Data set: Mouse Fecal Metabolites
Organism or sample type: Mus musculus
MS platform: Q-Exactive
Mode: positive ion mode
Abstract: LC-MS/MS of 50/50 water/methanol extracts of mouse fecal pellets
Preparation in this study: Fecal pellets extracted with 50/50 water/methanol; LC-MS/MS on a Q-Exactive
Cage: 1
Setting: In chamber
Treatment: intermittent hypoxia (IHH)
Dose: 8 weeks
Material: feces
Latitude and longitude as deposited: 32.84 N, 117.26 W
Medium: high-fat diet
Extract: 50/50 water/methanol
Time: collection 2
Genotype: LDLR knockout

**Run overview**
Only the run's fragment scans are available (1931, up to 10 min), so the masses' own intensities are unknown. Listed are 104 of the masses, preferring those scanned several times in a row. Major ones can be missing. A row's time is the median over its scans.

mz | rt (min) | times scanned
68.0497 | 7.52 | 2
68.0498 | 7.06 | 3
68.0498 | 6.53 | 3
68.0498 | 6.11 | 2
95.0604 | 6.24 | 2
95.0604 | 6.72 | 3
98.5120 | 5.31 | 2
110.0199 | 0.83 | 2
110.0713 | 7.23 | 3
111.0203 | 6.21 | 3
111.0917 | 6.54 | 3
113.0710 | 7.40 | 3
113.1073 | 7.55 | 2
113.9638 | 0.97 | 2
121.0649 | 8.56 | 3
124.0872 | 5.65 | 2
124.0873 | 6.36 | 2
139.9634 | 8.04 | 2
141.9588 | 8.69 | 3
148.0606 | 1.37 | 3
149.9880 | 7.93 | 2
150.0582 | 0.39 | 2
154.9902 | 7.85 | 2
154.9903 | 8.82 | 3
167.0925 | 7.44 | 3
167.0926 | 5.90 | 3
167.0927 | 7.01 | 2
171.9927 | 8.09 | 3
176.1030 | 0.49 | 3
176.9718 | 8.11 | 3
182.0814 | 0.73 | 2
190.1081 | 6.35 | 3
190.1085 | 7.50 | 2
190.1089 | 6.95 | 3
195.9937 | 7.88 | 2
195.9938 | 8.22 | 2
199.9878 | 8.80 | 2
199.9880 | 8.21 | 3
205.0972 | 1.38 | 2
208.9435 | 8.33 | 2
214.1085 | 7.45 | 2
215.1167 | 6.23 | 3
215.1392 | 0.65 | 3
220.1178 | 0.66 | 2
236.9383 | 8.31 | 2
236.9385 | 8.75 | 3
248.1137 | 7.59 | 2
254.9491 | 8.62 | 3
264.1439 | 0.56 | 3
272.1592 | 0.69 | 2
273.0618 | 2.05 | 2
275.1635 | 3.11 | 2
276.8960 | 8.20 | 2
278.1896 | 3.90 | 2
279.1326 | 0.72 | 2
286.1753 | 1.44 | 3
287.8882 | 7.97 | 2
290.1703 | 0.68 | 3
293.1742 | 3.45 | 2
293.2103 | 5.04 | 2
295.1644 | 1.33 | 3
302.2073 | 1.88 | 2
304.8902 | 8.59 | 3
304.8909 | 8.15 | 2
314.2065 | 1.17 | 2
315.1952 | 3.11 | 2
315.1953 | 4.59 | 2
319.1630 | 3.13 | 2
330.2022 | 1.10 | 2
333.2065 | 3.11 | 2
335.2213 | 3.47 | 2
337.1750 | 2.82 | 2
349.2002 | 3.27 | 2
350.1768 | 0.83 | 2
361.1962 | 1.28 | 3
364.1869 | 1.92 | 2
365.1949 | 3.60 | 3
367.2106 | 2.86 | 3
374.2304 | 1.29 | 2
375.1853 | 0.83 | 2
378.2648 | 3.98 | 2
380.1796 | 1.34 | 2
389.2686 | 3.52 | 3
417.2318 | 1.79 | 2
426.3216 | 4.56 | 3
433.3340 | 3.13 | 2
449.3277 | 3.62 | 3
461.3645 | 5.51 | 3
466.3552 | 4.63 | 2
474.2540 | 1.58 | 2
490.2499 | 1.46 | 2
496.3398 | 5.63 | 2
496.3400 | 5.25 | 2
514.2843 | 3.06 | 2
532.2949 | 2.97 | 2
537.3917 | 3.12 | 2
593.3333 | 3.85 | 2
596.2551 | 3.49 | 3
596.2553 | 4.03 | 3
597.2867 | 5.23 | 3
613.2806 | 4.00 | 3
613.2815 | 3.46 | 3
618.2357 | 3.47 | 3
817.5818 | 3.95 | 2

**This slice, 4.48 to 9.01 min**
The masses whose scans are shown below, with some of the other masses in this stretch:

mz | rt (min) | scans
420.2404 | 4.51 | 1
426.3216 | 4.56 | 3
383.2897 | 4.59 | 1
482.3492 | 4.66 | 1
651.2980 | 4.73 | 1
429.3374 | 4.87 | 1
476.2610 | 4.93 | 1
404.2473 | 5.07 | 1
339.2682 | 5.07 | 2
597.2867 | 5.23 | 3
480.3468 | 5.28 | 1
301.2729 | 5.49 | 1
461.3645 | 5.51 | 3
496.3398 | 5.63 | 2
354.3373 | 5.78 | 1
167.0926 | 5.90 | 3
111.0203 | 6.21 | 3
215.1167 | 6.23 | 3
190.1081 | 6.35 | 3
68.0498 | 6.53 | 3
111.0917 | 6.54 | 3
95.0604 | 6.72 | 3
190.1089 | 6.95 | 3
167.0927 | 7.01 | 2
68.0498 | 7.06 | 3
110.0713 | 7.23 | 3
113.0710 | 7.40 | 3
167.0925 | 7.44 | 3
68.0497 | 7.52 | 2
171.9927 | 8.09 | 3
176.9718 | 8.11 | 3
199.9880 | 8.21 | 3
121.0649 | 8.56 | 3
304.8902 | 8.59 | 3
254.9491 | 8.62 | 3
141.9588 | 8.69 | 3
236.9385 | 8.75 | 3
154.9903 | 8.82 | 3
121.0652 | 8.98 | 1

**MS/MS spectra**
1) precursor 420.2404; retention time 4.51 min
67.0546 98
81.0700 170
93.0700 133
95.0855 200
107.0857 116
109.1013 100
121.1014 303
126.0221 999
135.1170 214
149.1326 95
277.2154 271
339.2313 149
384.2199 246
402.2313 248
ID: Ion C20H38NO6S+, likely [M+H]+ of C20H37NO6S; structure open. Confidence 0.84.
Peak assignments: 402.2313 C20H36NO5S+; 384.2199 C20H34NO4S+; 277.2154 C18H29O2+; 149.1326 C11H17+; 135.1170 C10H15+; 126.0221 C2H8NO3S+; 121.1014 C9H13+; 109.1013 C8H13+; 107.0857 C8H11+; 95.0855 C7H11+; 93.0700 C7H9+; 81.0700 C6H9+; 67.0546 C5H7+

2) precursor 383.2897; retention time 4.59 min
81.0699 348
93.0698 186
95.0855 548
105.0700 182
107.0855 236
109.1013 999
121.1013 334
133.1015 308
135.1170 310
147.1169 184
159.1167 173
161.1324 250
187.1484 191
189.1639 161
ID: Best formula C24H40O2 as [M+Na]+; not identified further.
Peak assignments: 189.1639 C14H21+; 187.1484 C14H19+; 161.1324 C12H17+; 159.1167 C12H15+; 147.1169 C11H15+; 135.1170 C10H15+; 133.1015 C10H13+; 121.1013 C9H13+; 109.1013 C8H13+; 107.0855 C8H11+; 105.0700 C8H9+; 95.0855 C7H11+; 93.0698 C7H9+; 81.0699 C6H9+

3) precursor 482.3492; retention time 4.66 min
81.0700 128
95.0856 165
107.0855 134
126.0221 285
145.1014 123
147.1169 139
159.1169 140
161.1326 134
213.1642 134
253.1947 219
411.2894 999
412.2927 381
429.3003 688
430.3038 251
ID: Ion C27H48NO6+, likely [M+NH4]+ of C27H44O6; structure open. Confidence 0.99.
Peak assignments: 429.3003 C27H41O4+; 411.2894 C27H39O3+; 253.1947 C19H25+; 213.1642 C16H21+; 161.1326 C12H17+; 159.1169 C12H15+; 147.1169 C11H15+; 145.1014 C11H13+; 107.0855 C8H11+; 95.0856 C7H11+; 81.0700 C6H9+

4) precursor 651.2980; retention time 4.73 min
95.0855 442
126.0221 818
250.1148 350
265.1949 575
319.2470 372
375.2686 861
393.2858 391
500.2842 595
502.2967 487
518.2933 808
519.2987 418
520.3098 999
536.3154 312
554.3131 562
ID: Small ions: 95.0855 C7H11+. Formula: undetermined. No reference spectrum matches.

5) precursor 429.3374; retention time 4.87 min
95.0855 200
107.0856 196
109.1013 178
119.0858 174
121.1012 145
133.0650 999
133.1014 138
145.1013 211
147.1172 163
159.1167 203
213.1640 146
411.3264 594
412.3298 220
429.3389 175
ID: Ion formula C28H45O3+; adduct and structure open. Confidence 0.96.
Peak assignments: 429.3389 C28H45O3+ (precursor); 411.3264 C28H43O2+; 213.1640 C16H21+; 159.1167 C12H15+; 147.1172 C11H15+; 145.1013 C11H13+; 133.1014 C10H13+; 133.0650 C9H9O+; 121.1012 C9H13+; 119.0858 C9H11+; 109.1013 C8H13+; 107.0856 C8H11+; 95.0855 C7H11+

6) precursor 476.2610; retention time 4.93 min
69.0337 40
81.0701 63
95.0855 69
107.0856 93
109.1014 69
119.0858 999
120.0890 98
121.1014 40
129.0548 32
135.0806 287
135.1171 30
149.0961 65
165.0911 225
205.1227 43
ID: Ion C25H35N5NaO3+; neutral C25H35N5O3, RDBE 11; structure open.
Peak assignments: 205.1227 C13H17O2+; 165.0911 C10H13O2+; 149.0961 C10H13O+; 135.0806 C9H11O+; 121.1014 C9H13+; 119.0858 C9H11+; 109.1014 C8H13+; 107.0856 C8H11+; 95.0855 C7H11+; 81.0701 C6H9+

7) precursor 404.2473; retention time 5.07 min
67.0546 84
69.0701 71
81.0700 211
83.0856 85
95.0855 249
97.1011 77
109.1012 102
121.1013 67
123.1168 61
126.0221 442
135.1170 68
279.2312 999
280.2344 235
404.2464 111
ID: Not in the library, but it fragments like FA 18:3 amide of taurine offset by +18.0106 = +H2O. That gives C20H38NO5S+. The scaffold is a hypothesis.
Peak assignments: 404.2464 C20H38NO5S+ (precursor); 279.2312 C18H31O2+; 135.1170 C10H15+; 126.0221 C2H8NO3S+; 123.1168 C9H15+; 121.1013 C9H13+; 109.1012 C8H13+; 95.0855 C7H11+; 81.0700 C6H9+; 67.0546 C5H7+

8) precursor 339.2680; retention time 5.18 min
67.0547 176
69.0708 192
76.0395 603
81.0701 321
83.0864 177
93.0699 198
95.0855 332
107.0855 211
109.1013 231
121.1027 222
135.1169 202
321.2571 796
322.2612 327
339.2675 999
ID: Ion formula probably C24H35O+. Confidence 0.53.
Peak assignments: 339.2675 C24H35O+ (precursor); 321.2571 C24H33+; 135.1169 C10H15+; 109.1013 C8H13+; 107.0855 C8H11+; 95.0855 C7H11+; 93.0699 C7H9+; 83.0864 C6H11+; 81.0701 C6H9+; 69.0708 C5H9+; 67.0547 C5H7+

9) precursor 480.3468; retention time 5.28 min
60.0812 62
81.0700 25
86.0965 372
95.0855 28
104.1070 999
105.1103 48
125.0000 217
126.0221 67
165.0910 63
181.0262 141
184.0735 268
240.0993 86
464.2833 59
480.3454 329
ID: Ion formula C24H51NO6P+; adduct and structure open. Confidence 1.00.
Peak assignments: 480.3454 C24H51NO6P+ (precursor); 240.0993 C8H19NO5P+; 184.0735 C5H15NO4P+; 181.0262 C5H10O5P+; 165.0910 C10H13O2+; 125.0000 C2H6O4P+; 104.1070 C5H14NO+; 86.0965 C5H12N+; 60.0812 C3H10N+

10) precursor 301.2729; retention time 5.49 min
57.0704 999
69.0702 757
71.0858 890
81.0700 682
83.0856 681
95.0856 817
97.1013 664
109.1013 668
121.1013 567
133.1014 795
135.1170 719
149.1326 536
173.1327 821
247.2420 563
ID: Ion C18H37O3+, likely [M+H]+ of C18H36O3; structure open. Confidence 0.98.
Candidates for C18H36O3 [M+H]+, with the chance of each: 7-hydroxyoctadecanoic acid, CCCCCCCCCCCC(O)CCCCCC(=O)O 12%; 10(S)-Hydroxyoctadecanoic acid, CCCCCCCCC(O)CCCCCCCCC(=O)O 11%; 9-hydroxy-octadecanoate, CCCCCCCCCC(O)CCCCCCCC(=O)O 8%; 11-Hydroxystearic acid, CCCCCCCC(O)CCCCCCCCCC(=O)O 5%; none of these 64%
Peak assignments: 247.2420 C18H31+; 149.1326 C11H17+; 135.1170 C10H15+; 133.1014 C10H13+; 121.1013 C9H13+; 109.1013 C8H13+; 97.1013 C7H13+; 95.0856 C7H11+; 83.0856 C6H11+; 81.0700 C6H9+; 71.0858 C5H11+; 69.0702 C5H9+; 57.0704 C4H9+

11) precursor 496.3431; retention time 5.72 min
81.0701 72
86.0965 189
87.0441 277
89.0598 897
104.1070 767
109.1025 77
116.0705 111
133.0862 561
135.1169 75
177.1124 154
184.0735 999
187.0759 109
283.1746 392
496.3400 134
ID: Ion formula C24H51NO7P+; adduct and structure open. Confidence 0.99.
Peak assignments: 496.3400 C24H51NO7P+ (precursor); 187.0759 C12H11O2+; 184.0735 C5H15NO4P+; 135.1169 C10H15+; 116.0705 C5H10NO2+; 104.1070 C5H14NO+; 87.0441 C4H7O2+; 86.0965 C5H12N+; 81.0701 C6H9+

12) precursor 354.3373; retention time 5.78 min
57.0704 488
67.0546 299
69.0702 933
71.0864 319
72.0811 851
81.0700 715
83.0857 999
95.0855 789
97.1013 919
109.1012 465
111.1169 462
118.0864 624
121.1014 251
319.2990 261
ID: Ion formula C22H44NO2+; adduct and structure open. Confidence 1.00.
Peak assignments: 319.2990 C22H39O+; 121.1014 C9H13+; 118.0864 C5H12NO2+; 111.1169 C8H15+; 109.1012 C8H13+; 97.1013 C7H13+; 95.0855 C7H11+; 83.0857 C6H11+; 81.0700 C6H9+; 72.0811 C4H10N+; 71.0864 C5H11+; 69.0702 C5H9+; 67.0546 C5H7+; 57.0704 C4H9+

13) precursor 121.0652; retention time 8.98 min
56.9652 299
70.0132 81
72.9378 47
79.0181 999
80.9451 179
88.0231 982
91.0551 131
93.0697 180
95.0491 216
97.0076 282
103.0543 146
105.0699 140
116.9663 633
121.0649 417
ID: Ion formula C8H9O+; adduct and structure open. Much of the strong signal is not assigned to this ion.

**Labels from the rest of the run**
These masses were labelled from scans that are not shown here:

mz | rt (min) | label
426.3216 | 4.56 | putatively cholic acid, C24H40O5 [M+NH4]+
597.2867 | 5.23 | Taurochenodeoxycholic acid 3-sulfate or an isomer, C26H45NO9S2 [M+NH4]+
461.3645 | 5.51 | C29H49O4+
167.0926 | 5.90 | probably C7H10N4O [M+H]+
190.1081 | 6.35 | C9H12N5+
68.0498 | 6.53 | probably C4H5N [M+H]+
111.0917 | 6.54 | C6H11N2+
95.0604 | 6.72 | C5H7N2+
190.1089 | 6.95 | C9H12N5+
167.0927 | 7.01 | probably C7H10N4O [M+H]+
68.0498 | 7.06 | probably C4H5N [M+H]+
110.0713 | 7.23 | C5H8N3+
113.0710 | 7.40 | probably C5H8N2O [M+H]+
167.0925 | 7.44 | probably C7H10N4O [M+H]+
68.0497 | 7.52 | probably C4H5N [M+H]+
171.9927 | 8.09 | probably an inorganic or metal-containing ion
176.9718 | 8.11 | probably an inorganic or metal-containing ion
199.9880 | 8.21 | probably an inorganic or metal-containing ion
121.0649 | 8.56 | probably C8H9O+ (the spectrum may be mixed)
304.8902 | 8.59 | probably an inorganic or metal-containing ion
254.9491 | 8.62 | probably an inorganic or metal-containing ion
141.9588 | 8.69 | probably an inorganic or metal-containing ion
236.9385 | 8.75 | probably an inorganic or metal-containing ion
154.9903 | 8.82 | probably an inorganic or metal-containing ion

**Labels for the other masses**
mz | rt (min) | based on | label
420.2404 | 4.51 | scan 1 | probably C20H37NO6S [M+H]+
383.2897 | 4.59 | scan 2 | probably C24H40O2 [M+Na]+
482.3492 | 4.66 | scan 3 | probably C27H44O6 [M+NH4]+
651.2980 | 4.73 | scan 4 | unknown
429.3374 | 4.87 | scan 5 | C28H45O3+
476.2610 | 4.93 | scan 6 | C25H35N5NaO3+
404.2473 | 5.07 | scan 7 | C20H38NO5S+
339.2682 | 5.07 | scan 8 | tentatively C24H35O+
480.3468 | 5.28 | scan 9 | C24H51NO6P+
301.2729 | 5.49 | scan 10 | probably C18H36O3 [M+H]+
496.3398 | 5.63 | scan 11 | C24H51NO7P+
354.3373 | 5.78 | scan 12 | C22H44NO2+
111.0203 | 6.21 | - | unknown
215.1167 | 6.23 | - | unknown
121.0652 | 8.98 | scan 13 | probably C8H9O+ (the spectrum may be mixed)